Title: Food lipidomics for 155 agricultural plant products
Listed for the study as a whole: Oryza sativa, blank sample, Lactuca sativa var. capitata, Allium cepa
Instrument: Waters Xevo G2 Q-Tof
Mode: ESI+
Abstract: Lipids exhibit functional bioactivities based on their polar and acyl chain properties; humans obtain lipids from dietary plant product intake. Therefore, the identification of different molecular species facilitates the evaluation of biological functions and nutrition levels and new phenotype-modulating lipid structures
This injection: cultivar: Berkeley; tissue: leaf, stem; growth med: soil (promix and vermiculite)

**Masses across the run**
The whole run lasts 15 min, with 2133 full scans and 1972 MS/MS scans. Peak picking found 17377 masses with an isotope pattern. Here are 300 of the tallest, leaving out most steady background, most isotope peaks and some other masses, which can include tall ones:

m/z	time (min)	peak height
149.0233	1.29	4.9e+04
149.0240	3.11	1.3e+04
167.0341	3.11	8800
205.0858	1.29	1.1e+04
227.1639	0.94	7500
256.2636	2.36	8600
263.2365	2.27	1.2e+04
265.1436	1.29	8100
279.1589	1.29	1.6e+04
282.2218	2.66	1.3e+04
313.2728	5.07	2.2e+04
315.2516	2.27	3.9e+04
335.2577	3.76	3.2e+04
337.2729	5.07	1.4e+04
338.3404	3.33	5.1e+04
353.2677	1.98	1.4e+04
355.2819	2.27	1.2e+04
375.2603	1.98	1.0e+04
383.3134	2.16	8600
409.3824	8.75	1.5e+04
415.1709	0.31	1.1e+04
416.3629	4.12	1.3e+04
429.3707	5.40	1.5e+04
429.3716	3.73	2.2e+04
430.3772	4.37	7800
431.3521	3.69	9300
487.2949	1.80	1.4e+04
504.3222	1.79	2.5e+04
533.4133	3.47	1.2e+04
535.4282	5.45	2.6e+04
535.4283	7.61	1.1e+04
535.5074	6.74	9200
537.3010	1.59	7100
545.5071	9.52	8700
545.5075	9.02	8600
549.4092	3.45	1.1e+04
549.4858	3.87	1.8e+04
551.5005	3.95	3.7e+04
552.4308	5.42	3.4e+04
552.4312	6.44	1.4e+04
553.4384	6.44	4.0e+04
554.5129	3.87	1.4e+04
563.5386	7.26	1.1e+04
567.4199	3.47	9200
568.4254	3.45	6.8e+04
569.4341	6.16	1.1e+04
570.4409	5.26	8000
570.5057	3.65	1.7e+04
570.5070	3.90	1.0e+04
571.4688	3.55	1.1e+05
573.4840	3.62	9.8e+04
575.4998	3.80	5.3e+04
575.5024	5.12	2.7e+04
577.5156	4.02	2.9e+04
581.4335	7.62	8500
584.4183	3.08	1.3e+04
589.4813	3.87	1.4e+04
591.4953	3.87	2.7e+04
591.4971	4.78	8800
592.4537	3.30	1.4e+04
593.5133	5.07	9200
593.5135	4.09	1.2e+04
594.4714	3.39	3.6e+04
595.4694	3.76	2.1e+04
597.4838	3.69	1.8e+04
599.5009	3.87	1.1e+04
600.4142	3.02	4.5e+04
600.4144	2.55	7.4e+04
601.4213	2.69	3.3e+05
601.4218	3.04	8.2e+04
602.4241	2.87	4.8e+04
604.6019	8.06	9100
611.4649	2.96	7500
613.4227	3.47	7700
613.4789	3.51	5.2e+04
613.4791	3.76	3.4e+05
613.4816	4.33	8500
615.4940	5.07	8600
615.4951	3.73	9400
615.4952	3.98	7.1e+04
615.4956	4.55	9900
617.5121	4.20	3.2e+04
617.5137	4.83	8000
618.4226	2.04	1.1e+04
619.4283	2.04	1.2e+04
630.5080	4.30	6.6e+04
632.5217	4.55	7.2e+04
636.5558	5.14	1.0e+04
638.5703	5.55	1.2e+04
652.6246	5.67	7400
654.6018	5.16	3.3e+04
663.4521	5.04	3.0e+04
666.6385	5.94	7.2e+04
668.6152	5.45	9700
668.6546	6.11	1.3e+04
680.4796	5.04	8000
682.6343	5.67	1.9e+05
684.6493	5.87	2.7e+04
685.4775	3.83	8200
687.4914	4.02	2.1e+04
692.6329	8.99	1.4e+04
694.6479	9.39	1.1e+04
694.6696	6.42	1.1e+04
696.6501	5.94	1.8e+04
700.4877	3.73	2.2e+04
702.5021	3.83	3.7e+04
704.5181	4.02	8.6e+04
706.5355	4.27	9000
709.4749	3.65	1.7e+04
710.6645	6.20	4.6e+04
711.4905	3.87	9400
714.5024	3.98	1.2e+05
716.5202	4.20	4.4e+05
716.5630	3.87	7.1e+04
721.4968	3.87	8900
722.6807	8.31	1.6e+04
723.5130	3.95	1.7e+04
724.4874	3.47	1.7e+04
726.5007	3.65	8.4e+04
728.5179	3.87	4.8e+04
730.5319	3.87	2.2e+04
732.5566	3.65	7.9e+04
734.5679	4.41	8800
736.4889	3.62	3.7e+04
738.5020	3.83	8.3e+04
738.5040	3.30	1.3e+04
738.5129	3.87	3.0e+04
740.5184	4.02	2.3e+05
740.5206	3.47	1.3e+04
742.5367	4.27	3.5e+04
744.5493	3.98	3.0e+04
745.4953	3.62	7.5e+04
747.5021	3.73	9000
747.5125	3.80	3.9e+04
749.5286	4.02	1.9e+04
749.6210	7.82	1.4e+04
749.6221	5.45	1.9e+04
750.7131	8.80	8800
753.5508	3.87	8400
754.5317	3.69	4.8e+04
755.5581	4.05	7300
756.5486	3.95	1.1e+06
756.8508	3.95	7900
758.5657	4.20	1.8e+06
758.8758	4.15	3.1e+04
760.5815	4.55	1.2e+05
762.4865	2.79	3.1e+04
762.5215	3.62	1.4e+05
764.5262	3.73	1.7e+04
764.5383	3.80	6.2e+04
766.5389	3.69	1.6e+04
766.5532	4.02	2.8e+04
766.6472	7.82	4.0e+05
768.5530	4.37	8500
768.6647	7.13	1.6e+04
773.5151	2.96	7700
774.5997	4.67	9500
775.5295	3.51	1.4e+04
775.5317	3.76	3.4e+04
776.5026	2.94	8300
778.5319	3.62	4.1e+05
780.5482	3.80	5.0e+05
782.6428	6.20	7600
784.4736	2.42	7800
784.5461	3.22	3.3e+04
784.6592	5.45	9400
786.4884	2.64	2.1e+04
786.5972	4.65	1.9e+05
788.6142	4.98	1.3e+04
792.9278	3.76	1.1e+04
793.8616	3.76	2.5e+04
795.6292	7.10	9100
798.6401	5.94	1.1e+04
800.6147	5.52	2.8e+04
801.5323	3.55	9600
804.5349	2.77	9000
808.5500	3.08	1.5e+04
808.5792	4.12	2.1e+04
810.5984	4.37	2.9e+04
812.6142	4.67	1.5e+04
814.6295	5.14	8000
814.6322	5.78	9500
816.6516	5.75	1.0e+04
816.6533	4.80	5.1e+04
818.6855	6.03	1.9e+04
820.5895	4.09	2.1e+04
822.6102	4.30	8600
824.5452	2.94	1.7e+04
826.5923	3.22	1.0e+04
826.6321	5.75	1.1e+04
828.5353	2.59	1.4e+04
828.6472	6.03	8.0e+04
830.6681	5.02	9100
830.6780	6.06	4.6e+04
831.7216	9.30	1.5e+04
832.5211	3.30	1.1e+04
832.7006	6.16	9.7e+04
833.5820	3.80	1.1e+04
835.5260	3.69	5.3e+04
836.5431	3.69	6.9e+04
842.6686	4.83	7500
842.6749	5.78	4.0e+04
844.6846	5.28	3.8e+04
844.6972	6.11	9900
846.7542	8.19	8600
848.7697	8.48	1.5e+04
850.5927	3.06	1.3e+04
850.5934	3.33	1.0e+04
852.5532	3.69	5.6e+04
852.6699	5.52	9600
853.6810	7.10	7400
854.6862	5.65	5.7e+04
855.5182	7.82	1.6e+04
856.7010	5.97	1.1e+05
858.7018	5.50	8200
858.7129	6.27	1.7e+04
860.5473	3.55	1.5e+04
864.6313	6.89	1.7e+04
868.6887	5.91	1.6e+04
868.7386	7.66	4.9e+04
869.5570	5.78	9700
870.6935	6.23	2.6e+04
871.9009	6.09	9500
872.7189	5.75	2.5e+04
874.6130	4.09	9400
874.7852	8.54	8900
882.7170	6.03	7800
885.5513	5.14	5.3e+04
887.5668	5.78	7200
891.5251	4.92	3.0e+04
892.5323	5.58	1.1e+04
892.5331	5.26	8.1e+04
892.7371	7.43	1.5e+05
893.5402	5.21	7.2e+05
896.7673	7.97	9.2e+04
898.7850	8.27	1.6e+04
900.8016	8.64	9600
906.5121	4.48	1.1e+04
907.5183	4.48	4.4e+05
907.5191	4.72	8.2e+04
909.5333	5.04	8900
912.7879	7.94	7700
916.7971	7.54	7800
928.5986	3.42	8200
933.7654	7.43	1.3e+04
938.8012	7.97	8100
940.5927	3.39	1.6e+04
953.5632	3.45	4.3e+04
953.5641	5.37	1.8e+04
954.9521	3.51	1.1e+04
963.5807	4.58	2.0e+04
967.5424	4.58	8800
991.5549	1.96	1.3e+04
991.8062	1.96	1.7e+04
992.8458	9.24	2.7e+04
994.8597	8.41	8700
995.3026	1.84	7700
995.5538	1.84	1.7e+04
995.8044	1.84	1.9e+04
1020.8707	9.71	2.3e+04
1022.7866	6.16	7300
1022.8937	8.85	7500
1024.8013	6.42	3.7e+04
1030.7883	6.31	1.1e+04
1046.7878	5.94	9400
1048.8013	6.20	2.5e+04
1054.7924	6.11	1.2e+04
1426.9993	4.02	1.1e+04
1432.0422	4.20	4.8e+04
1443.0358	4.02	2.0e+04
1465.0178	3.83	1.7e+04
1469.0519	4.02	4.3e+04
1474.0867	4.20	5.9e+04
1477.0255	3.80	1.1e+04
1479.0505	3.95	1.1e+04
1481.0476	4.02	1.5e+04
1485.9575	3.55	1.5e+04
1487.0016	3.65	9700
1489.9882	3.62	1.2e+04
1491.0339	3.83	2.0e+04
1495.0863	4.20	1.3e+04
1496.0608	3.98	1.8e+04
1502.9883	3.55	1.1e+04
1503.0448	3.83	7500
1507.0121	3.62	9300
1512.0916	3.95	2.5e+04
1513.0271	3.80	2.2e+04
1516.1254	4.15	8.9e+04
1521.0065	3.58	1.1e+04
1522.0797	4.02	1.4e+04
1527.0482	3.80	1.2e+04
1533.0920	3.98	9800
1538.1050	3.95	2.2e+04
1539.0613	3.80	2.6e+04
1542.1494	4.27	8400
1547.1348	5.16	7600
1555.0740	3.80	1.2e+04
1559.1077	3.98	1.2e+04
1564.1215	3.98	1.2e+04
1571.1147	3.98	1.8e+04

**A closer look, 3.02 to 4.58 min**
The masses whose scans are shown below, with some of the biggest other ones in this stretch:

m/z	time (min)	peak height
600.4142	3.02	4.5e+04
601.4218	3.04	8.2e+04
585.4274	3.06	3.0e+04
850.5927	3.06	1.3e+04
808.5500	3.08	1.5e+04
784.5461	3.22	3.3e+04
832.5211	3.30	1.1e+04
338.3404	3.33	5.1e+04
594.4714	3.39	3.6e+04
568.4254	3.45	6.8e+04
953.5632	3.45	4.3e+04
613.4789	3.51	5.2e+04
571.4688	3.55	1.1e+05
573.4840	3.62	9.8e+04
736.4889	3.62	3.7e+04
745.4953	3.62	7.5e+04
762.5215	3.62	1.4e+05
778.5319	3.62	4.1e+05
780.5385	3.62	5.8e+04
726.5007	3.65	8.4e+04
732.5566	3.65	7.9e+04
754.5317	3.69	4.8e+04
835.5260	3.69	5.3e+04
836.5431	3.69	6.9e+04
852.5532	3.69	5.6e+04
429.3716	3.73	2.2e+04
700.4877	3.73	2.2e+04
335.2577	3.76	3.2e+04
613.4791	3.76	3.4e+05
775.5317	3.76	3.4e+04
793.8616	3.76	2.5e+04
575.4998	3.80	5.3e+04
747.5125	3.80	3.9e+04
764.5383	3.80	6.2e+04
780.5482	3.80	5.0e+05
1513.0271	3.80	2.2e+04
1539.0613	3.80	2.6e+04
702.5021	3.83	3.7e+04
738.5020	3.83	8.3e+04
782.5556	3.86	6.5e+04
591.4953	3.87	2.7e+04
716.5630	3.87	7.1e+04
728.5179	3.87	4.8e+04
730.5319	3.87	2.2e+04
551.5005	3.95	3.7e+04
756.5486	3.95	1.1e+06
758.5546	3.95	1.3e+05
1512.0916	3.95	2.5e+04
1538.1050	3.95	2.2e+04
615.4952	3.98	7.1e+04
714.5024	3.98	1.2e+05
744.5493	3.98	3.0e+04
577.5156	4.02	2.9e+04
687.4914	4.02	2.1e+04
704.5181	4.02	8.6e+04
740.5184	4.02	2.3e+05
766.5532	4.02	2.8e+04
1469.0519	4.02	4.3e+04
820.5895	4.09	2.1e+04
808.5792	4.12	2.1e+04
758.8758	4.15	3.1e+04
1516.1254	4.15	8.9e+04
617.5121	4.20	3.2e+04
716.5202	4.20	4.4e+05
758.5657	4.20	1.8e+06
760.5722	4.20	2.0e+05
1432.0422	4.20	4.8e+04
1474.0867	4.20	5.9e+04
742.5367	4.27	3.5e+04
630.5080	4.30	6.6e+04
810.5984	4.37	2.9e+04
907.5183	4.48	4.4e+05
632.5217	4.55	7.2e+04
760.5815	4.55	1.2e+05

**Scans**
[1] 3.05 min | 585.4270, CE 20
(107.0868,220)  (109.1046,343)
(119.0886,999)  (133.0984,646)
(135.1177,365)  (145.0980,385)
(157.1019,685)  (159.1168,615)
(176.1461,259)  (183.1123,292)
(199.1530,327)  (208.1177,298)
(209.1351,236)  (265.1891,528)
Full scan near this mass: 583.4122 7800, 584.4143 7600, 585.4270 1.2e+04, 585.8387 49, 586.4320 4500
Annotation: Best ion formula, uncertain: C40H57O3+. Some main peaks are unassigned, so the spectrum may be mixed.

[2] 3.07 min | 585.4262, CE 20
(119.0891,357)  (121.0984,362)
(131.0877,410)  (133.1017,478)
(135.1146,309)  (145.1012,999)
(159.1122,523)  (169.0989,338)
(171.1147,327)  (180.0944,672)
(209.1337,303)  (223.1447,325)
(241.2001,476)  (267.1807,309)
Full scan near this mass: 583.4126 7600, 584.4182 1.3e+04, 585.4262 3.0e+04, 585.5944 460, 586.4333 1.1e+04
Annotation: Best ion formula, uncertain: C40H57O3+. Some main peaks are unassigned, so the spectrum may be mixed.

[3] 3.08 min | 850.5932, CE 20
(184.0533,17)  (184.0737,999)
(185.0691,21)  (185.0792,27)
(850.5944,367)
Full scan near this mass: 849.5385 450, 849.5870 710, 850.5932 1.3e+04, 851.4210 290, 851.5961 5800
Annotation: Likely the lipid PC 40:6;O (C48H84NO9P, [M+H]+). Confidence 0.84.

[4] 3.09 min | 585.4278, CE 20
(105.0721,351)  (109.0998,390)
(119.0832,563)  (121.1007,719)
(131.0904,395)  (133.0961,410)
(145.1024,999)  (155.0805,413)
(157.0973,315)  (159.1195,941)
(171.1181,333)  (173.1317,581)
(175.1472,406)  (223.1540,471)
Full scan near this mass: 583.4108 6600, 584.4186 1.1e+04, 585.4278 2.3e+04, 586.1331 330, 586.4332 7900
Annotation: Composition C40H57O3+; not identified further. Some main peaks are unassigned, so the spectrum may be mixed.

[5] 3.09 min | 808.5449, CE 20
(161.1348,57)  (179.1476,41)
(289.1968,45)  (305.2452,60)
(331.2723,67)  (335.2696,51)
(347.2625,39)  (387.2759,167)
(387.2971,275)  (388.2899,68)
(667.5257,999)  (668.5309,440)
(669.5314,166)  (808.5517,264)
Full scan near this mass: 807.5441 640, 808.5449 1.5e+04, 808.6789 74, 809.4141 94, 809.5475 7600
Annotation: Best ion formula, uncertain: C45H79NO9P+. A better scan would help confirm this.

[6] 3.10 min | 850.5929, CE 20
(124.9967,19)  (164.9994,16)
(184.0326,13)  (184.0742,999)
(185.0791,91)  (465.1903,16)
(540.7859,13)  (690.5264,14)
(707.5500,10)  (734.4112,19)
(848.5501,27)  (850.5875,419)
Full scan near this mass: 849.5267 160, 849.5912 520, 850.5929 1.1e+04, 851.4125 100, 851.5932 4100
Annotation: Likely the lipid PC 40:6;O (C48H84NO9P, [M+H]+). Confidence 0.83.

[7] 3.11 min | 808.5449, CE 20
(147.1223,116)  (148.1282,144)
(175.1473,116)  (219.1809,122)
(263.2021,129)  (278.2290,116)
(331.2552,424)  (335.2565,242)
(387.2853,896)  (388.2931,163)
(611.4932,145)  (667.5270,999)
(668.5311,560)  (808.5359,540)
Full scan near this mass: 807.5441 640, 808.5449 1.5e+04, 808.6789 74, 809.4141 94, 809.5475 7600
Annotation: Mass differences fit C2H8NO4P to 667.5270. No confident formula. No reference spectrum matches.

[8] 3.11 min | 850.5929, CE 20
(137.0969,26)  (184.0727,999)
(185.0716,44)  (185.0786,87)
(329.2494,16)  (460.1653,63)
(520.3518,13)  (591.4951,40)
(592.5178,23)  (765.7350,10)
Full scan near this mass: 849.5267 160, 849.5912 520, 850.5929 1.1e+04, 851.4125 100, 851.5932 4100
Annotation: Likely the lipid PC 40:6;O (C48H84NO9P, [M+H]+). Confidence 0.83.
Peak formulas, by exact mass: 184.0727 = C5H15NO4P+

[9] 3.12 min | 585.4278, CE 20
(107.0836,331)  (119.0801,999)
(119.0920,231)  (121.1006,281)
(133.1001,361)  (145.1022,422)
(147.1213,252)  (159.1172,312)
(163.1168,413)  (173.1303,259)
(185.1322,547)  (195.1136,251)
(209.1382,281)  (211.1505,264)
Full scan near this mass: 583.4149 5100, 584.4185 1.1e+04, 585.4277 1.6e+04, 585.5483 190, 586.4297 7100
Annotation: Best ion formula, uncertain: C40H57O3+. Some main peaks are unassigned, so the spectrum may be mixed.

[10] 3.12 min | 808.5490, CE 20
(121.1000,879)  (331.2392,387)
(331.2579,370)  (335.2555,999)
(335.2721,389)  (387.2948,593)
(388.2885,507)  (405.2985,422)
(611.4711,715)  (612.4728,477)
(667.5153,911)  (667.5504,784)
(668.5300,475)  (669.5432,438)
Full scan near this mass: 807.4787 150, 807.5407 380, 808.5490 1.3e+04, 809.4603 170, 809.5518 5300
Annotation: Best ion formula, uncertain: C45H79NO9P+. A better scan would help confirm this. Confidence 0.73.
Peak formulas, by exact mass: 405.2985 = C25H41O4+; 335.2555 = C21H35O3+

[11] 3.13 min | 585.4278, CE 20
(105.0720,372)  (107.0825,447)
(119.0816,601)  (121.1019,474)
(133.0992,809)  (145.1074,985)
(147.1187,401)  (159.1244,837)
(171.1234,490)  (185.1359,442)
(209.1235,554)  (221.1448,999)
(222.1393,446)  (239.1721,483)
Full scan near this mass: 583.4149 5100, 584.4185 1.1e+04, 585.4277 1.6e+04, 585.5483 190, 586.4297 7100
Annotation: Composition C40H57O3+; not identified further. A better scan would help confirm this. Some main peaks are unassigned, so the spectrum may be mixed.

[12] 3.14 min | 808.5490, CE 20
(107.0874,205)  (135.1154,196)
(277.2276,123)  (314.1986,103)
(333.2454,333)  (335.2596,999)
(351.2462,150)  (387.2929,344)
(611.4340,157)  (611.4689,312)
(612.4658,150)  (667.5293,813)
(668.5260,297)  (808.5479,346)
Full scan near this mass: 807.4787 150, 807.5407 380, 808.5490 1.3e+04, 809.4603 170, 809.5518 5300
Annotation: A weak lead: PE 40:6;O, C45H78NO9P, [M+H]+. A better scan would help confirm this. Confidence 0.69.
Peak formulas, by exact mass: 808.5479 = C45H79NO9P+ (precursor); 667.5293 = C43H71O5+; 335.2596 = C21H35O3+; 314.1986 = C16H28NO5+; 135.1154 = C10H15+

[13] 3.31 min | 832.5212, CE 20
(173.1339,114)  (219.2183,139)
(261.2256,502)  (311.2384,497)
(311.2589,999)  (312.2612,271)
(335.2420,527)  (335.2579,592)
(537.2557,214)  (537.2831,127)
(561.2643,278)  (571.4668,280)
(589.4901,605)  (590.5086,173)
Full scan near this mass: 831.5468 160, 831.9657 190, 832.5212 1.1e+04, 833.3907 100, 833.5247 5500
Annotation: Formula only (level 4): ion C43H78NO12S+; adduct uncertain.
Peak formulas, by exact mass: 589.4901 = C34H69O5S+; 571.4668 = C37H63O4+; 311.2589 = C19H35O3+; 261.2256 = C15H33OS+; 173.1339 = C13H17+

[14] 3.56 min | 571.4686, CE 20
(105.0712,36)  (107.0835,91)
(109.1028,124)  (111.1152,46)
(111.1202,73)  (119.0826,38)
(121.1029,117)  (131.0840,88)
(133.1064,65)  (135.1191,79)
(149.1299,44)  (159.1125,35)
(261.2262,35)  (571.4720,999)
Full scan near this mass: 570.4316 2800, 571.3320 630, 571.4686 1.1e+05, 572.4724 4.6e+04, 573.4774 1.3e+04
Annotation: Best ion formula, uncertain: C37H63O4+. A better scan would help confirm this.

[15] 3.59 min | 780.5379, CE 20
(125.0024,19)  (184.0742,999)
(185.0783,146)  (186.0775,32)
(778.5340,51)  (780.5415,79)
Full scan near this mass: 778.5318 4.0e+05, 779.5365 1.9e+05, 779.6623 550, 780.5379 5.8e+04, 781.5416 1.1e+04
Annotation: Likely the lipid PC 36:6 (C44H76NO8P, [M+H]+). What was isolated is the M+2 isotope of that ion. Confidence 0.77.

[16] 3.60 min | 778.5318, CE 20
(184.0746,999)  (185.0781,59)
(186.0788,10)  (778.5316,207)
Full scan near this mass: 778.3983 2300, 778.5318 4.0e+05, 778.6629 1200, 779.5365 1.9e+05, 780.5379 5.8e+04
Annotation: C44H77NO8P+; most likely C44H76NO8P as [M+H]+. No structure assigned. Confidence 0.78. Class: Glycerophospholipids. A better scan would help confirm this.

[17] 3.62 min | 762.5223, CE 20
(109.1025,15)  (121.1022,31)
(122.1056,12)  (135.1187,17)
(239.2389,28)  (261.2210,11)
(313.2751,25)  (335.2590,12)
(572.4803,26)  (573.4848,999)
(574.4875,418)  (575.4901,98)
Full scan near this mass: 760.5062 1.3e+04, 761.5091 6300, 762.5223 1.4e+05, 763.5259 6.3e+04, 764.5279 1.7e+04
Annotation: C40H77NO10P+; most likely C40H73O10P as [M+NH4]+. No structure assigned. Confidence 0.98. Class: Glycerophospholipids.

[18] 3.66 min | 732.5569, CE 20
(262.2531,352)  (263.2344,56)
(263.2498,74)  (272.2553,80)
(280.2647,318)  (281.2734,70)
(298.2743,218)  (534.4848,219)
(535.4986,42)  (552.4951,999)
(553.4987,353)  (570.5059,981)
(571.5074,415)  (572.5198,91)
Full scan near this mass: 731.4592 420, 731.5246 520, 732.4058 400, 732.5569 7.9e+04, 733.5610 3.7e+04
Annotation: C40H78NO10+; most likely C40H77NO10 as [M+H]+. No structure assigned. Confidence 0.97. Class: Sphingolipids.
Peak formulas, by exact mass: 572.5198 = C34H70NO5+; 570.5059 = C34H68NO5+; 552.4951 = C34H66NO4+; 534.4848 = C34H64NO3+; 298.2743 = C18H36NO2+; 280.2647 = C18H34NO+; 272.2553 = C16H34NO2+; 263.2344 = C18H31O+; 262.2531 = C18H32N+

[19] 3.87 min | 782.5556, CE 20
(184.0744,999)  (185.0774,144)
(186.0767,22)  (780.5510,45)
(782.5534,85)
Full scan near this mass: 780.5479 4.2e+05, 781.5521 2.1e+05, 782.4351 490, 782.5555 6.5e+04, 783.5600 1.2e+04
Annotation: Likely the lipid PC 36:5 (C44H78NO8P, [M+H]+). What was isolated is the M+2 isotope of that ion. Confidence 0.86.

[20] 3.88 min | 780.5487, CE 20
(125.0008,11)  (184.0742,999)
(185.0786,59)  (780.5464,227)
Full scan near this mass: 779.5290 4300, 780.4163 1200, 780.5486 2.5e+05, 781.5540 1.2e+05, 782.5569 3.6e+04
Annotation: C44H79NO8P+; most likely C44H78NO8P as [M+H]+. No structure assigned. Confidence 0.89. Class: Glycerophospholipids. A better scan would help confirm this.

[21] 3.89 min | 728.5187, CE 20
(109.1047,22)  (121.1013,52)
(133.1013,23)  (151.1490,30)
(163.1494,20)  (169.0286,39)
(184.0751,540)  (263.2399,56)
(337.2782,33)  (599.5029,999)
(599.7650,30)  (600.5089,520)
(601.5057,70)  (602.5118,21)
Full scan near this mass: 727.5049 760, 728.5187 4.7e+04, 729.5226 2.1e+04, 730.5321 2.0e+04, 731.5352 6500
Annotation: PC 32:3, C40H74NO8P, [M+H]+; phosphatidylcholine by its class-specific fragments.
Peak formulas, by exact mass: 600.5089 = C35H71NO4P+; 599.5029 = C39H67O4+; 263.2399 = C18H31O+

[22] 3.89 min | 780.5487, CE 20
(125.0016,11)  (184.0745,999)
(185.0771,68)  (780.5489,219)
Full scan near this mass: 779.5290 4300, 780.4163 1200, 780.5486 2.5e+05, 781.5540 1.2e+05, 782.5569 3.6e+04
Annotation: C44H79NO8P+; most likely C44H78NO8P as [M+H]+. No structure assigned. Confidence 0.89. Class: Glycerophospholipids. A better scan would help confirm this.

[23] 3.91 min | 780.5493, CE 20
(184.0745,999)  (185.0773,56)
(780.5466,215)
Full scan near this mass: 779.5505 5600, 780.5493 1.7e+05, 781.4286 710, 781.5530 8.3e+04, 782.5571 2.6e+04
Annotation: C44H79NO8P+; most likely C44H78NO8P as [M+H]+. No structure assigned. Confidence 0.89. Class: Glycerophospholipids. A better scan would help confirm this.

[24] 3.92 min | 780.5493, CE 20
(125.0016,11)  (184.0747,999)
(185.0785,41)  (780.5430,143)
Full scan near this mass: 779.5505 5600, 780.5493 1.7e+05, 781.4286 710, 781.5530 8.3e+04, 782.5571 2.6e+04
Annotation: C44H79NO8P+; most likely C44H78NO8P as [M+H]+. No structure assigned. Confidence 0.90. Class: Glycerophospholipids. A better scan would help confirm this.

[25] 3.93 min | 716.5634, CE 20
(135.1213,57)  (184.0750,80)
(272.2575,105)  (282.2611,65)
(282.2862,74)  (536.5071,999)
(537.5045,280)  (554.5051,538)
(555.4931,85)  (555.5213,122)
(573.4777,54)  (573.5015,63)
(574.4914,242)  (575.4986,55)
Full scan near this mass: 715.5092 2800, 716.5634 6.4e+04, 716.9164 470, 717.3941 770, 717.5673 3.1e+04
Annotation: Best ion formula, uncertain: C40H78NO9+. A better scan would help confirm this. Confidence 0.87.
Peak formulas, by exact mass: 575.4986 = C37H67O4+; 573.4777 = C33H65O7+; 555.4931 = C34H67O5+; 537.5045 = C38H65O+; 536.5071 = C34H66NO3+; 272.2575 = C16H34NO2+; 184.0750 = C12H10NO+

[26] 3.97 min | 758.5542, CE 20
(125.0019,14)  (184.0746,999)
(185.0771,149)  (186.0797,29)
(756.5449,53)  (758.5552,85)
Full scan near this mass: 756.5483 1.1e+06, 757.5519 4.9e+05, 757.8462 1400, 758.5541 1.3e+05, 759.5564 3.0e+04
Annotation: Likely the lipid PC 34:3 (C42H78NO8P, [M+H]+). What was isolated is the M+2 isotope of that ion. Confidence 0.81.

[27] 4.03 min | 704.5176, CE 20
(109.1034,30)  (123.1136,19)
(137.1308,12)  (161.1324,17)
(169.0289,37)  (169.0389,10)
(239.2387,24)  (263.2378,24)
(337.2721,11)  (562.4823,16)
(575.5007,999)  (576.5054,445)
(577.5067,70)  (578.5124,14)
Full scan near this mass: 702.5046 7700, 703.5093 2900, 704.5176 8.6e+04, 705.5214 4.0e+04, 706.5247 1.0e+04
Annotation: [M+NH4]+ of C38H71O8P; a weak lead is CCCCCC=CCC=CCCCCCCCC(=O)OC(COC(=O)CCCCCCCCCCCCCCC)COP(=O)(O)OC or something close to it. Confidence 0.51. Class: Glycerophospholipids.

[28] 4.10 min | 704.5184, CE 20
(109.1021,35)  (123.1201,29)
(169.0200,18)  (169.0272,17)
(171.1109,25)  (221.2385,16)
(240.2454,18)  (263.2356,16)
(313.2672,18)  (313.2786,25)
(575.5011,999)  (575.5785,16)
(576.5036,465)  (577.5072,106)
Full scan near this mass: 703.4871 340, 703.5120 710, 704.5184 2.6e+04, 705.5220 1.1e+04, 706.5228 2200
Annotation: [M+NH4]+ of C38H71O8P; a weak lead is CCCCCC=CCC=CCCCCCCCC(=O)OC(COC(=O)CCCCCCCCCCCCCCC)COP(=O)(O)OC or something close to it. Confidence 0.51. Class: Glycerophospholipids.

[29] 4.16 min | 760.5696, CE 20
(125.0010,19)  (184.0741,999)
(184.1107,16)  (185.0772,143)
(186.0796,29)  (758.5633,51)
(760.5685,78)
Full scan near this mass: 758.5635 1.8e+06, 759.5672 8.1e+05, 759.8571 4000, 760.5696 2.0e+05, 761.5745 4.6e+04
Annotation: Likely the lipid PC 34:2 (C42H80NO8P, [M+H]+). What was isolated is the M+2 isotope of that ion. Confidence 0.74.

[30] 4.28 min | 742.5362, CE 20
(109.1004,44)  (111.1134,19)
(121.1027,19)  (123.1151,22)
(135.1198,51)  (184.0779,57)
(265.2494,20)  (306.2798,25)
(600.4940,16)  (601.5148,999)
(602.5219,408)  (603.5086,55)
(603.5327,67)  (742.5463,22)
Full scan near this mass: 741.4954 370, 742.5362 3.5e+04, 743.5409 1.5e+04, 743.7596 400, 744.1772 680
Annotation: Composition C41H77NO8P+; not identified further. Confidence 1.00. Class: Glycerophospholipids.
Peak formulas, by exact mass: 742.5463 = C41H77NO8P+ (precursor); 603.5086 = C35H72O5P+; 602.5219 = C35H73NO4P+; 109.1004 = C8H13+

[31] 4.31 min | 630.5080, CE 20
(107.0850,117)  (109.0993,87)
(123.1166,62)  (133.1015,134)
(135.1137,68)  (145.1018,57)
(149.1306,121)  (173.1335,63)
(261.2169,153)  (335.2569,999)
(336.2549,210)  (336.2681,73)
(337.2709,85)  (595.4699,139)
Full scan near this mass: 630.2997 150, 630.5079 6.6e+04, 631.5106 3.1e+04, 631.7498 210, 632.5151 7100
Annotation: Composition C39H68NO5+; not identified further. Confidence 0.98. Class: Glycerolipids.
Peak formulas, by exact mass: 595.4699 = C39H63O4+ loss of H2O + NH3; 337.2709 = C21H37O3+; 336.2681 = C24H34N+; 336.2549 = C20H34NO3+; 335.2569 = C21H35O3+; 173.1335 = C13H17+; 145.1018 = C11H13+; 133.1015 = C10H13+; 123.1166 = C9H15+; 107.0850 = C8H11+

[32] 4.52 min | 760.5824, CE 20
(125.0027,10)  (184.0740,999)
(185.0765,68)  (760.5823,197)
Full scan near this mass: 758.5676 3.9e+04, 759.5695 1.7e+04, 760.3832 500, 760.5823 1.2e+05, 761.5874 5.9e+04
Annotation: C42H83NO8P+; most likely C42H82NO8P as [M+H]+. No structure assigned. Confidence 0.79. Class: Glycerophospholipids. A better scan would help confirm this.

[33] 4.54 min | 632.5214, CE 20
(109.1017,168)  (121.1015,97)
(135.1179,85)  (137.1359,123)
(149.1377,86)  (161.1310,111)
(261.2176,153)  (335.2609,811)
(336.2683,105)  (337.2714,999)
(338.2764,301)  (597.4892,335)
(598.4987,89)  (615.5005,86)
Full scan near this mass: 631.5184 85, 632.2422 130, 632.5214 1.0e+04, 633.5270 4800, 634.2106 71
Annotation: Composition C39H70NO5+; not identified further. Confidence 1.00. Class: Glycerolipids.
Peak formulas, by exact mass: 615.5005 = C39H67O5+ loss of NH3; 597.4892 = C39H65O4+ loss of H2O + NH3; 337.2714 = C21H37O3+; 336.2683 = C24H34N+; 161.1310 = C12H17+; 135.1179 = C10H15+; 109.1017 = C8H13+

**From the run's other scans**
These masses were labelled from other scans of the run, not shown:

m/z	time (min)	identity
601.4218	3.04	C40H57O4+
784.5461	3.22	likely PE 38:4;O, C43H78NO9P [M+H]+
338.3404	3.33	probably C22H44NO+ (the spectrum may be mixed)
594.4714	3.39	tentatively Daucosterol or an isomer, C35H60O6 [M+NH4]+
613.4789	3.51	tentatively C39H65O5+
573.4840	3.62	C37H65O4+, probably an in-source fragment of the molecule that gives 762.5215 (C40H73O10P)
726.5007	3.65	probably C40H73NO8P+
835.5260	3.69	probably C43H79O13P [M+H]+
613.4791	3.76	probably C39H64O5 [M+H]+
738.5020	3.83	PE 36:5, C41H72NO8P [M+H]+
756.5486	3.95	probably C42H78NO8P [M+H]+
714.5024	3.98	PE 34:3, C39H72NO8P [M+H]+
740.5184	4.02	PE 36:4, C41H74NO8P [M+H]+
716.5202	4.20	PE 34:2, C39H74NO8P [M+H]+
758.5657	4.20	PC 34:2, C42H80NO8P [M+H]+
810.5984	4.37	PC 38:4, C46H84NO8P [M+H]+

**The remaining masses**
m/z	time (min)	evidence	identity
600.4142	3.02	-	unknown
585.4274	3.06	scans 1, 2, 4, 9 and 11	tentatively C40H57O3+ (the spectrum may be mixed)
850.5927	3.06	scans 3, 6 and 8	likely PC 40:6;O, C48H84NO9P [M+H]+
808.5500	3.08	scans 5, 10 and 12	tentatively PE 40:6;O, C45H78NO9P [M+H]+
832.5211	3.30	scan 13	C43H78NO12S+
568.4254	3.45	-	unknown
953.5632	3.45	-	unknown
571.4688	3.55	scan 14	tentatively C37H63O4+
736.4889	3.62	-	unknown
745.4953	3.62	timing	probably [M+H]+ of the molecule that gives 762.5215 (C40H73O10P)
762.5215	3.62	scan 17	probably C40H73O10P [M+NH4]+
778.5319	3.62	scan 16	probably C44H76NO8P [M+H]+
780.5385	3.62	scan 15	perhaps an isotope peak of C44H77NO8P+
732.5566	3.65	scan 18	probably C40H77NO10 [M+H]+
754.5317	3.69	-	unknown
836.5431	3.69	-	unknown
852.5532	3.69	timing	probably [M+NH4]+ of the molecule that gives 835.5260 (C43H79O13P)
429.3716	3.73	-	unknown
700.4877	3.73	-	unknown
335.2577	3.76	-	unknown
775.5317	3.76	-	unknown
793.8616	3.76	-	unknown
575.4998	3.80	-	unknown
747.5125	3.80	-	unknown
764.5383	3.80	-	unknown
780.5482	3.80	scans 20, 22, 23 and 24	probably C44H78NO8P [M+H]+
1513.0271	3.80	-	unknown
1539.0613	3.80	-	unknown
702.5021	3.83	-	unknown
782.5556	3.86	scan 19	perhaps an isotope peak of C44H79NO8P+
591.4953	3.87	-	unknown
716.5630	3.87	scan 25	tentatively C40H78NO9+
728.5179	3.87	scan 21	PC 32:3, C40H74NO8P [M+H]+
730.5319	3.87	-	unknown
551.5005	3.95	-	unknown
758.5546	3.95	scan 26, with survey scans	probably an isotope peak of 756.5486
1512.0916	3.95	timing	probably [2M+H]+ of the molecule that gives 756.5486 (C42H78NO8P)
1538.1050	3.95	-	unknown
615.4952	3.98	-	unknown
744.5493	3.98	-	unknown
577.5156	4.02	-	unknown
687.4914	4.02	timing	probably [M+H]+ of the molecule that gives 704.5181 (C38H71O8P)
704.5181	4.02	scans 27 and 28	tentatively CCCCCC=CCC=CCCCCCCCC(=O)OC(COC(=O)CCCCCCCCCCCCCCC)COP(=O)(O)OC or an isomer, C38H71O8P [M+NH4]+
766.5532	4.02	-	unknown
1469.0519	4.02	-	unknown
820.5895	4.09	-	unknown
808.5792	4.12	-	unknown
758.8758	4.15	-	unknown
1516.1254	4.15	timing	probably [2M+H]+ of the molecule that gives 758.5657 (PC 34:2)
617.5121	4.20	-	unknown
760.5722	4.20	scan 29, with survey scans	probably an isotope peak of 758.5657
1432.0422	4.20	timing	probably [2M+H]+ of the molecule that gives 716.5202 (PE 34:2)
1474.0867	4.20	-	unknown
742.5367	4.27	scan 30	C41H77NO8P+
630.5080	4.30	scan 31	C39H68NO5+
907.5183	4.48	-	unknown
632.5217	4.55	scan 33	C39H70NO5+
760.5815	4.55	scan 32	probably C42H82NO8P [M+H]+

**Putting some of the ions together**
- At 3.62 min, 3 masses probably come from one molecule, C40H73O10P: 762.5215 [M+NH4]+, 745.4953 [M+H]+ and 573.4840 fragment.
- At 3.69 min, 2 masses probably come from one molecule, C43H79O13P: 835.5260 [M+H]+ and 852.5532 [M+NH4]+.
- At 3.95 min, 2 masses probably come from one molecule, C42H78NO8P: 756.5486 [M+H]+ and 1512.0916 [2M+H]+.
- At 4.02 min, 2 masses probably come from one molecule, tentatively CCCCCC=CCC=CCCCCCCCC(=O)OC(COC(=O)CCCCCCCCCCCCCCC)COP(=O)(O)OC or an isomer (C38H71O8P): 704.5181 [M+NH4]+ and 687.4914 [M+H]+.
- At 4.20 min, 2 masses probably come from one molecule, PC 34:2 (C42H80NO8P): 758.5657 [M+H]+ and 1516.1254 [2M+H]+.
- At 4.20 min, 2 masses probably come from one molecule, PE 34:2 (C39H74NO8P): 716.5202 [M+H]+ and 1432.0422 [2M+H]+.